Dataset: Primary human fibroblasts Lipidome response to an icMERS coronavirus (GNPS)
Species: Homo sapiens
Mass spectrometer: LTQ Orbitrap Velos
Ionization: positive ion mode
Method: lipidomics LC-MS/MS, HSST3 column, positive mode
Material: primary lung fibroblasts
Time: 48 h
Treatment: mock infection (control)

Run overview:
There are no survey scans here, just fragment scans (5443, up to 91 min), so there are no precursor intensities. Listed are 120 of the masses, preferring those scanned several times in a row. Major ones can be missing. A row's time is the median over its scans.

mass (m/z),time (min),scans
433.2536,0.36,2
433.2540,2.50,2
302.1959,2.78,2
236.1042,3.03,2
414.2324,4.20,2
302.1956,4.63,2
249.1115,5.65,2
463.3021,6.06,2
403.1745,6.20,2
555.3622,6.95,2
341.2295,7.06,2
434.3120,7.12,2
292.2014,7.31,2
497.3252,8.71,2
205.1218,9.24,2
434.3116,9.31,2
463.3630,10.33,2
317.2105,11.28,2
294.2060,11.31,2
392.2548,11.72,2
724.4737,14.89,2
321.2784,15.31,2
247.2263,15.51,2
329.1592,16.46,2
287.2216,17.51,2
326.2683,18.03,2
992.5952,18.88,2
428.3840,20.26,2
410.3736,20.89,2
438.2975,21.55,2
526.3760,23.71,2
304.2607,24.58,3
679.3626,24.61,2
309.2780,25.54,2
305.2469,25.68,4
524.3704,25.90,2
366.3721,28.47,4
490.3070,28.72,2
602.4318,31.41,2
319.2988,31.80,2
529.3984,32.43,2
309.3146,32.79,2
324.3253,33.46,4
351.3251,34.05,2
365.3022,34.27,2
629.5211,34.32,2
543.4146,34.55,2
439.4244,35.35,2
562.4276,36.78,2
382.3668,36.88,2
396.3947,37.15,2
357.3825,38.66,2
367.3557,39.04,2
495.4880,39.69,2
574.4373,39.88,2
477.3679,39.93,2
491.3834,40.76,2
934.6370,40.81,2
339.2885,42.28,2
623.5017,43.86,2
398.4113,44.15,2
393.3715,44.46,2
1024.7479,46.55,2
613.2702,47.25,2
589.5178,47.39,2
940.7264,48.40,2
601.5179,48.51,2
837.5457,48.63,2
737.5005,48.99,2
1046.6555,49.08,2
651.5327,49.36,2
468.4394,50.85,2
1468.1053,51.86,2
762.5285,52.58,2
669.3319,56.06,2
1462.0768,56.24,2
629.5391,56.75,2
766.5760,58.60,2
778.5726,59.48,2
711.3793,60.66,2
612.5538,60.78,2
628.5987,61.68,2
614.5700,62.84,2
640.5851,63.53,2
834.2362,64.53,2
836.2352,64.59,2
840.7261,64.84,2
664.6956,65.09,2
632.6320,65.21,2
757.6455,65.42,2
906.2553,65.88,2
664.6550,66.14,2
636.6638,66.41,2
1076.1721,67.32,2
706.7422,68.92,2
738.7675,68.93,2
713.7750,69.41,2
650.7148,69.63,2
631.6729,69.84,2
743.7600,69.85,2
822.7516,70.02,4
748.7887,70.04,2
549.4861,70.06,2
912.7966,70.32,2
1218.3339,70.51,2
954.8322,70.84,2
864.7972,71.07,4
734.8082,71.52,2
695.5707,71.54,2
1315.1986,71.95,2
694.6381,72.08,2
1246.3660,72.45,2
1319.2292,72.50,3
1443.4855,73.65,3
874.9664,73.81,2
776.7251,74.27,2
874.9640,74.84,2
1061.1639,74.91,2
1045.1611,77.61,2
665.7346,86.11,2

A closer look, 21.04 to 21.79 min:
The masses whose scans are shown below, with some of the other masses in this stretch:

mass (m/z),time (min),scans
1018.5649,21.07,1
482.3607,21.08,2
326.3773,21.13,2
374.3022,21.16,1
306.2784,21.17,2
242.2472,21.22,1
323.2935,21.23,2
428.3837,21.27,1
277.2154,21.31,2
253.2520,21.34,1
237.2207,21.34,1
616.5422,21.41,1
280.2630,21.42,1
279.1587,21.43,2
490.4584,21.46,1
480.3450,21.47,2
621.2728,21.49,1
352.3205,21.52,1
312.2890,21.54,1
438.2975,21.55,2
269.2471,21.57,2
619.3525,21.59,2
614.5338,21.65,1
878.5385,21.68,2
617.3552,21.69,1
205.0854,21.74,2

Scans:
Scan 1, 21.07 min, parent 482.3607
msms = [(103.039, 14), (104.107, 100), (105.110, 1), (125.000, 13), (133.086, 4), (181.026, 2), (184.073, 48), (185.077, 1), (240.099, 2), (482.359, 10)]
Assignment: Lipid LPC O-16:0 (C24H52NO6P, [M+H]+), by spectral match. Alternative with the same formula: PC O-16:0. (ether lysophosphatidylcholine).
Annotated peaks: 104.107: C5H14NO+ | 125.000: C2H6O4P+ | 181.026: C5H10O5P+ | 184.073: C5H15NO4P+ | 240.099: C8H19NO5P+ | 482.359: C24H53NO6P+ (precursor)

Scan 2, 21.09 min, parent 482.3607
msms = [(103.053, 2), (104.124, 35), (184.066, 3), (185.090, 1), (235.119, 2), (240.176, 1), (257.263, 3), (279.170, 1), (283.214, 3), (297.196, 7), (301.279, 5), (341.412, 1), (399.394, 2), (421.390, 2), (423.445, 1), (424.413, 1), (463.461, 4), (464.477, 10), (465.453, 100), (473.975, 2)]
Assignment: Ion formula C24H53NO6P+; adduct and structure open. A better scan would help confirm this. Some main peaks are unassigned, so the spectrum may be mixed.

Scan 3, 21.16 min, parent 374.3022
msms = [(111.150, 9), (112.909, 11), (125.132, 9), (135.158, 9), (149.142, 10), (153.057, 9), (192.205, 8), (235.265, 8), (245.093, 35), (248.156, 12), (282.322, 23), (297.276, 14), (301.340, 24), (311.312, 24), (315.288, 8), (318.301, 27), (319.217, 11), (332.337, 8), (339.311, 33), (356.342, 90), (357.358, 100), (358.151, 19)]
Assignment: Ion formula C22H41NNaO2+; adduct and structure open. This ion alone may not settle the call.

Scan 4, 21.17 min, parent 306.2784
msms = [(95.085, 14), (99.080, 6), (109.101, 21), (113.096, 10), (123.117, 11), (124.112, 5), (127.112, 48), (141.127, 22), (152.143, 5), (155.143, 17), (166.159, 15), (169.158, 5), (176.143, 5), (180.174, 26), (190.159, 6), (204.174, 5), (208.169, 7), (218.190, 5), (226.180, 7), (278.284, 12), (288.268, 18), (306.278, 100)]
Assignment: Ion formula C20H36NO+; adduct and structure open. Confidence 0.98.
Annotated peaks: 95.085: C7H11+ | 99.080: C6H11O+ | 109.101: C8H13+ | 113.096: C7H13O+ | 123.117: C9H15+ | 124.112: C8H14N+ | 127.112: C8H15O+ | 141.127: C9H17O+ | 152.143: C10H18N+ | 155.143: C10H19O+ | 166.159: C11H20N+ | 169.158: C11H21O+ | 176.143: C12H18N+ | 180.174: C12H22N+ | 190.159: C13H20N+ | 204.174: C14H22N+ | 208.169: C13H22NO+ (C7H14 lost) | 218.190: C15H24N+ (C5H12O lost) | 278.284: C19H36N+ (CO lost) | 288.268: C20H34N+ (H2O lost) | 306.278: C20H36NO+ (precursor)

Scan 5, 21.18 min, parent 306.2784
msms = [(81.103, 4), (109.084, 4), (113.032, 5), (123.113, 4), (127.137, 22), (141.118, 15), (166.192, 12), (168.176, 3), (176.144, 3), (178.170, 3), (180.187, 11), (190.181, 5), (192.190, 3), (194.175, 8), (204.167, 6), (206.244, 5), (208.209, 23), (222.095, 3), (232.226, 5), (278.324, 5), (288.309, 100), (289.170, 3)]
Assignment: Best ion formula, uncertain: C20H36NO+. Some main peaks are unassigned, so the spectrum may be mixed.

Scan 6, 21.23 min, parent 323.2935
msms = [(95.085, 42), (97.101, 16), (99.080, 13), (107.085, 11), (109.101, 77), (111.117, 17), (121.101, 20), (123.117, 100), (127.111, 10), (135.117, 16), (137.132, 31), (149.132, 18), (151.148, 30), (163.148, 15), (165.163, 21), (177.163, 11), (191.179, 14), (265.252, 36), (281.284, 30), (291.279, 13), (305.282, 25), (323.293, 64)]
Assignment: Ion formula C21H39O2+; adduct and structure open. Confidence 1.00.
Annotated peaks: 95.085: C7H11+ | 97.101: C7H13+ | 99.080: C6H11O+ | 107.085: C8H11+ | 109.101: C8H13+ | 111.117: C8H15+ | 121.101: C9H13+ | 123.117: C9H15+ | 127.111: C8H15O+ | 135.117: C10H15+ | 137.132: C10H17+ | 149.132: C11H17+ | 151.148: C11H19+ | 163.148: C12H19+ | 165.163: C12H21+ | 177.163: C13H21+ | 191.179: C14H23+ | 265.252: C18H33O+ (C3H6O lost) | 281.284: C19H37O+ (C2H2O lost) | 305.282: C21H37O+ (H2O lost) | 323.293: C21H39O2+ (precursor)

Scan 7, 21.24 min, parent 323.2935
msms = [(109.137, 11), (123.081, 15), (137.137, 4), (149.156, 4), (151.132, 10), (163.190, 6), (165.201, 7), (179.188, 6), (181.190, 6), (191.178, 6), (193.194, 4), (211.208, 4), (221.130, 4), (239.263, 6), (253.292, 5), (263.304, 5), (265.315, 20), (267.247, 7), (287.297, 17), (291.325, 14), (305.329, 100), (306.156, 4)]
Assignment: Best ion formula, uncertain: C21H39O2+. A better scan would help confirm this. Some main peaks are unassigned, so the spectrum may be mixed.

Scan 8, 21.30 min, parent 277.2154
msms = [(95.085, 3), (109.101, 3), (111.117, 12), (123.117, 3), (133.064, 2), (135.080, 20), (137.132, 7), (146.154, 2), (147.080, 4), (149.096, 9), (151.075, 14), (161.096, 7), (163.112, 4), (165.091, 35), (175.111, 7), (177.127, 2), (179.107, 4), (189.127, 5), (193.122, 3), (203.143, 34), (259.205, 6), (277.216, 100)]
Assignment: Ion formula C18H29O2+; adduct and structure open. Confidence 1.00.
Annotated peaks: 95.085: C7H11+ | 109.101: C8H13+ | 111.117: C8H15+ | 123.117: C9H15+ | 133.064: C9H9O+ | 135.080: C9H11O+ | 137.132: C10H17+ | 147.080: C10H11O+ | 149.096: C10H13O+ | 151.075: C9H11O2+ | 161.096: C11H13O+ | 163.112: C11H15O+ | 165.091: C10H13O2+ | 175.111: C12H15O+ | 177.127: C12H17O+ | 179.107: C11H15O2+ (C7H14 lost) | 189.127: C13H17O+ (C5H12O lost) | 193.122: C12H17O2+ (C6H12 lost) | 203.143: C14H19O+ (C4H10O lost) | 259.205: C18H27O+ (H2O lost) | 277.216: C18H29O2+ (precursor)

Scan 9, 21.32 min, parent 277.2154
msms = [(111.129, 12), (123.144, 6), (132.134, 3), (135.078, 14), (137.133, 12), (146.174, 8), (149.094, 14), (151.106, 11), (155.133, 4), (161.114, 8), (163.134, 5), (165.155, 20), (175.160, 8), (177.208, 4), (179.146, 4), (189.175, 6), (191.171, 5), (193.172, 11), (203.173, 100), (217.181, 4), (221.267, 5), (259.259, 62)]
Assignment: Ion formula C18H29O2+; adduct and structure open. A better scan would help confirm this. Some main peaks are unassigned, so the spectrum may be mixed.

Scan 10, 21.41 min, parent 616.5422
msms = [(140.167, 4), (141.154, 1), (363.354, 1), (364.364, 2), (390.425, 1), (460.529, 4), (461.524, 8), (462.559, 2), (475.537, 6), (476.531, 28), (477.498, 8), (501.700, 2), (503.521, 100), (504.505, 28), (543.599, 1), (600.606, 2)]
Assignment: Likely inorganic or metal-containing ion. Confidence 0.80.

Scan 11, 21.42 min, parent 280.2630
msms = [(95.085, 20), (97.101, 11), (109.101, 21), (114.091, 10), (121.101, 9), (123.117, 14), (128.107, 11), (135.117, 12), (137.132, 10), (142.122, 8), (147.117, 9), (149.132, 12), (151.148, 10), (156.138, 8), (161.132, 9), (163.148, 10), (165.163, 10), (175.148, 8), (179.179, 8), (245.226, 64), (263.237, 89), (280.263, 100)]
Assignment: Likely the lipid FA 18:2 amide (C18H33NO, [M+H]+). Confidence 0.88.
Annotated peaks: 95.085: C7H11+ | 97.101: C7H13+ | 109.101: C8H13+ | 114.091: C6H12NO+ | 121.101: C9H13+ | 123.117: C9H15+ | 128.107: C7H14NO+ | 135.117: C10H15+ | 137.132: C10H17+ | 142.122: C8H16NO+ | 147.117: C11H15+ | 149.132: C11H17+ | 151.148: C11H19+ | 156.138: C9H18NO+ | 163.148: C12H19+ | 165.163: C12H21+ | 179.179: C13H23+ | 245.226: C18H29+ (H2O + NH3 lost) | 263.237: C18H31O+ (NH3 lost) | 280.263: C18H34NO+ (precursor)

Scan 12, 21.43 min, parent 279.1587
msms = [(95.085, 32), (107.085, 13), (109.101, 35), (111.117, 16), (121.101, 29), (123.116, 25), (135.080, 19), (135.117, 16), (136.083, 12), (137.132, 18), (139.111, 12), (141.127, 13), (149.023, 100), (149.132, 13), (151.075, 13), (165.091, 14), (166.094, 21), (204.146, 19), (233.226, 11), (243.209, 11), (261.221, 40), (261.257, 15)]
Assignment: C16H23O4+; most likely C16H22O4 as [M+H]+. No structure assigned. Confidence 0.93. Likely class: Benzene and substituted derivatives.
Possible structures for C16H22O4 [M+H]+ (probability): Dibutyl phthalate, CCCCOC(=O)c1ccccc1C(=O)OCCCC: 0.20 | Diisobutyl phthalate, CC(C)COC(=O)c1ccccc1C(=O)OCC(C)C: 0.11 | MEHP, CCCCC(CC)COC(=O)c1ccccc1C(=O)O: 0.06 | Octyl hydrogen phthalate, CCCCCCCCOC(=O)c1ccccc1C(=O)O: 0.04 | none of these: 0.59
Annotated peaks: 95.085: C7H11+ | 107.085: C8H11+ | 109.101: C8H13+ | 111.117: C8H15+ | 121.101: C9H13+ | 123.116: C9H15+ | 135.080: C9H11O+ | 135.117: C10H15+ | 137.132: C10H17+ | 139.111: C9H15O+ | 141.127: C9H17O+ | 149.023: C8H5O3+ | 149.132: C11H17+ | 151.075: C9H11O2+ | 165.091: C10H13O2+

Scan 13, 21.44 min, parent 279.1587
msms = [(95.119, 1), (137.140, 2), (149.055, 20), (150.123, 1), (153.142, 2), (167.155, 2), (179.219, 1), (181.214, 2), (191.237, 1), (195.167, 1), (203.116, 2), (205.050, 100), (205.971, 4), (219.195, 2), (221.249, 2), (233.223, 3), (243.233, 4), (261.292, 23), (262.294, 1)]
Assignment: Ion formula C16H23O4+; adduct and structure open. A better scan would help confirm this. Some main peaks are unassigned, so the spectrum may be mixed.

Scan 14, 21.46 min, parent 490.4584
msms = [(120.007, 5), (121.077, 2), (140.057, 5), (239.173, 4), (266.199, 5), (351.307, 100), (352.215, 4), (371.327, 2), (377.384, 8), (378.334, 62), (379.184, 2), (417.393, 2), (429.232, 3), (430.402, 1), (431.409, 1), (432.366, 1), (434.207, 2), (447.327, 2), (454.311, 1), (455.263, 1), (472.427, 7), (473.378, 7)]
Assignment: Best ion formula, uncertain: C28H56N7+. A better scan would help confirm this. Some main peaks are unassigned, so the spectrum may be mixed.

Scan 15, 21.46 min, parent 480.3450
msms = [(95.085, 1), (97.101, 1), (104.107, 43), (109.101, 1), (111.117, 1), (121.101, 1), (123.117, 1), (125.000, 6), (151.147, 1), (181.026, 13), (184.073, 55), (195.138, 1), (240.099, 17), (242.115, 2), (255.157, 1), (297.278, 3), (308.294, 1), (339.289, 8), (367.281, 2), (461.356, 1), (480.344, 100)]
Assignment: C24H51NO6P+; most likely C24H50NO6P as [M+H]+. No structure assigned. Confidence 0.96. Likely class: Glycerophospholipids.
Annotated peaks: 104.107: C5H14NO+ | 125.000: C2H6O4P+ | 181.026: C5H10O5P+ | 184.073: C5H15NO4P+ | 240.099: C8H19NO5P+ | 297.278: C19H37O2+ | 339.289: C21H39O3+ | 480.344: C24H51NO6P+ (precursor)

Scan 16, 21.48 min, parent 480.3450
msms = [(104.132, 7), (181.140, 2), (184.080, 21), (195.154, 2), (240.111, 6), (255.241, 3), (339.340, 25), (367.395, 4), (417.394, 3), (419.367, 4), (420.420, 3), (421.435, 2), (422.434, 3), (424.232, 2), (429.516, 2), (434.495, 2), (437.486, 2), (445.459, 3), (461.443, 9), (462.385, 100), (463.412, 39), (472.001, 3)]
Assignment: Ion formula C24H51NO6P+; adduct and structure open. A better scan would help confirm this. Some main peaks are unassigned, so the spectrum may be mixed.

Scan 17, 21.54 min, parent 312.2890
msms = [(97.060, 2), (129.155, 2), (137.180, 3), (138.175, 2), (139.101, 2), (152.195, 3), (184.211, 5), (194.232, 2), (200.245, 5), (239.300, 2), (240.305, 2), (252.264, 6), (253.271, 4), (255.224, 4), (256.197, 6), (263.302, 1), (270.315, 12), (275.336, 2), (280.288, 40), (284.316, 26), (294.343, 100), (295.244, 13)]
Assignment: Best ion formula, uncertain: C19H38NO2+. Some main peaks are unassigned, so the spectrum may be mixed.

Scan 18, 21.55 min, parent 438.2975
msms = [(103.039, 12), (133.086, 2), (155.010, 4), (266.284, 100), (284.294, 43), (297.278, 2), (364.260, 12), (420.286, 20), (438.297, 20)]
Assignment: C21H44NO6P, seen as [M+H]+: LPE O-16:1. Compound class: ether lysophosphatidylethanolamine.
Annotated peaks: 155.010: C3H8O5P+ | 266.284: C18H36N+ | 284.294: C18H38NO+ | 364.260: C18H39NO4P+ (C3H6O2 lost) | 420.286: C21H43NO5P+ (H2O lost) | 438.297: C21H45NO6P+ (precursor)

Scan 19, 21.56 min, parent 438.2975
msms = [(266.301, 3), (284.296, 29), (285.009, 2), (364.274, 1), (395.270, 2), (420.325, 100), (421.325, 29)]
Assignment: Ion formula C21H45NO6P+; adduct and structure open. A better scan would help confirm this. Some main peaks are unassigned, so the spectrum may be mixed.

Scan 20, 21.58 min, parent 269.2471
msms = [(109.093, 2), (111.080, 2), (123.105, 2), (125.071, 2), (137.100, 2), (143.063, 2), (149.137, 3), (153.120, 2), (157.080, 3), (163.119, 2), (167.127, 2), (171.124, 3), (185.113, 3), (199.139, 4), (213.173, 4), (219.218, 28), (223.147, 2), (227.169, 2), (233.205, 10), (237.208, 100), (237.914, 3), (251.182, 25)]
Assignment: Best ion formula, uncertain: C17H33O2+. A better scan would help confirm this. Some main peaks are unassigned, so the spectrum may be mixed.

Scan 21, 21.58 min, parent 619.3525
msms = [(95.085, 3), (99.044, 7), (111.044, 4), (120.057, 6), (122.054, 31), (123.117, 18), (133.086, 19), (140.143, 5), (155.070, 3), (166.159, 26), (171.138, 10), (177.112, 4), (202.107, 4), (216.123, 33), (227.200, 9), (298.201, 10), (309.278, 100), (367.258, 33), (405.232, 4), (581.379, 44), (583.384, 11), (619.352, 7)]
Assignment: Small ions: 166.159 C11H20N+, 140.143 C9H18N+, 123.117 C9H15+.

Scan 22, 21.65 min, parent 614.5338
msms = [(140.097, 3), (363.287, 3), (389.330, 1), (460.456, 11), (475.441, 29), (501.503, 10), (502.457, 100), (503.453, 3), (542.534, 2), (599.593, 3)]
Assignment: Likely inorganic or metal-containing ion. A better scan would help confirm this. Confidence 0.71.

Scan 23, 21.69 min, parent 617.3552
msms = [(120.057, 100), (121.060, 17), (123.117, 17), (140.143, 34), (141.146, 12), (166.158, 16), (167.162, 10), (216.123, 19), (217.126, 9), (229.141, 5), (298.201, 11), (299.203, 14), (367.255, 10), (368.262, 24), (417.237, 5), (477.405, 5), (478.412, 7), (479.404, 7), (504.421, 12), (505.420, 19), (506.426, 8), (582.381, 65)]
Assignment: Small ions: 166.158 C11H20N+, 140.143 C9H18N+, 123.117 C9H15+.

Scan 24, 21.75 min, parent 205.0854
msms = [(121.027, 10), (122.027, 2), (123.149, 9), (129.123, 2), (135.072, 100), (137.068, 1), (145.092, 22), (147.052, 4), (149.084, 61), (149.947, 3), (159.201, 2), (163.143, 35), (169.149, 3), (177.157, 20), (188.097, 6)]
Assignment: Ion formula C12H13O3+; adduct and structure open. A better scan would help confirm this. Some main peaks are unassigned, so the spectrum may be mixed.

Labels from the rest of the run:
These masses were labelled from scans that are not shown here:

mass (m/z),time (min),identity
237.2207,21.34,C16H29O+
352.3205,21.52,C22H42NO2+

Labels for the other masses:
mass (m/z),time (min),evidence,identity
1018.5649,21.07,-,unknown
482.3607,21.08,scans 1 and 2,"putatively LPC O-16:0 or an isomer, C24H52NO6P [M+H]+"
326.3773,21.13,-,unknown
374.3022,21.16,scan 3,probably C22H41NNaO2+
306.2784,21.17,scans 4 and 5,C20H36NO+
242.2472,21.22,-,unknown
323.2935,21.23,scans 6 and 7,C21H39O2+
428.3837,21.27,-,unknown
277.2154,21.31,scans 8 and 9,C18H29O2+
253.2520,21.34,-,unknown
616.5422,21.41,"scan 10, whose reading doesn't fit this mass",unknown
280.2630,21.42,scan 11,"likely FA 18:2 amide, C18H33NO [M+H]+"
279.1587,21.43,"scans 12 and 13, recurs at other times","probably C16H22O4 [M+H]+ (perhaps background, or a peak's tail)"
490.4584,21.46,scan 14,tentatively C28H56N7+ (the spectrum may be mixed)
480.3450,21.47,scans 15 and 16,probably C24H50NO6P [M+H]+
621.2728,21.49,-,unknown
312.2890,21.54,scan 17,tentatively C19H38NO2+ (the spectrum may be mixed)
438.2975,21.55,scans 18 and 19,"putatively LPE O-16:1, C21H44NO6P [M+H]+"
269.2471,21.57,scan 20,tentatively C17H33O2+ (the spectrum may be mixed)
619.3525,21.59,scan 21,unknown
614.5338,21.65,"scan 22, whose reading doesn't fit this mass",unknown
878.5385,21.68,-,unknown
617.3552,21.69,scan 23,unknown
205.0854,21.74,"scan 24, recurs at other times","probably C12H13O3+ (the spectrum may be mixed) (perhaps background, or a peak's tail)"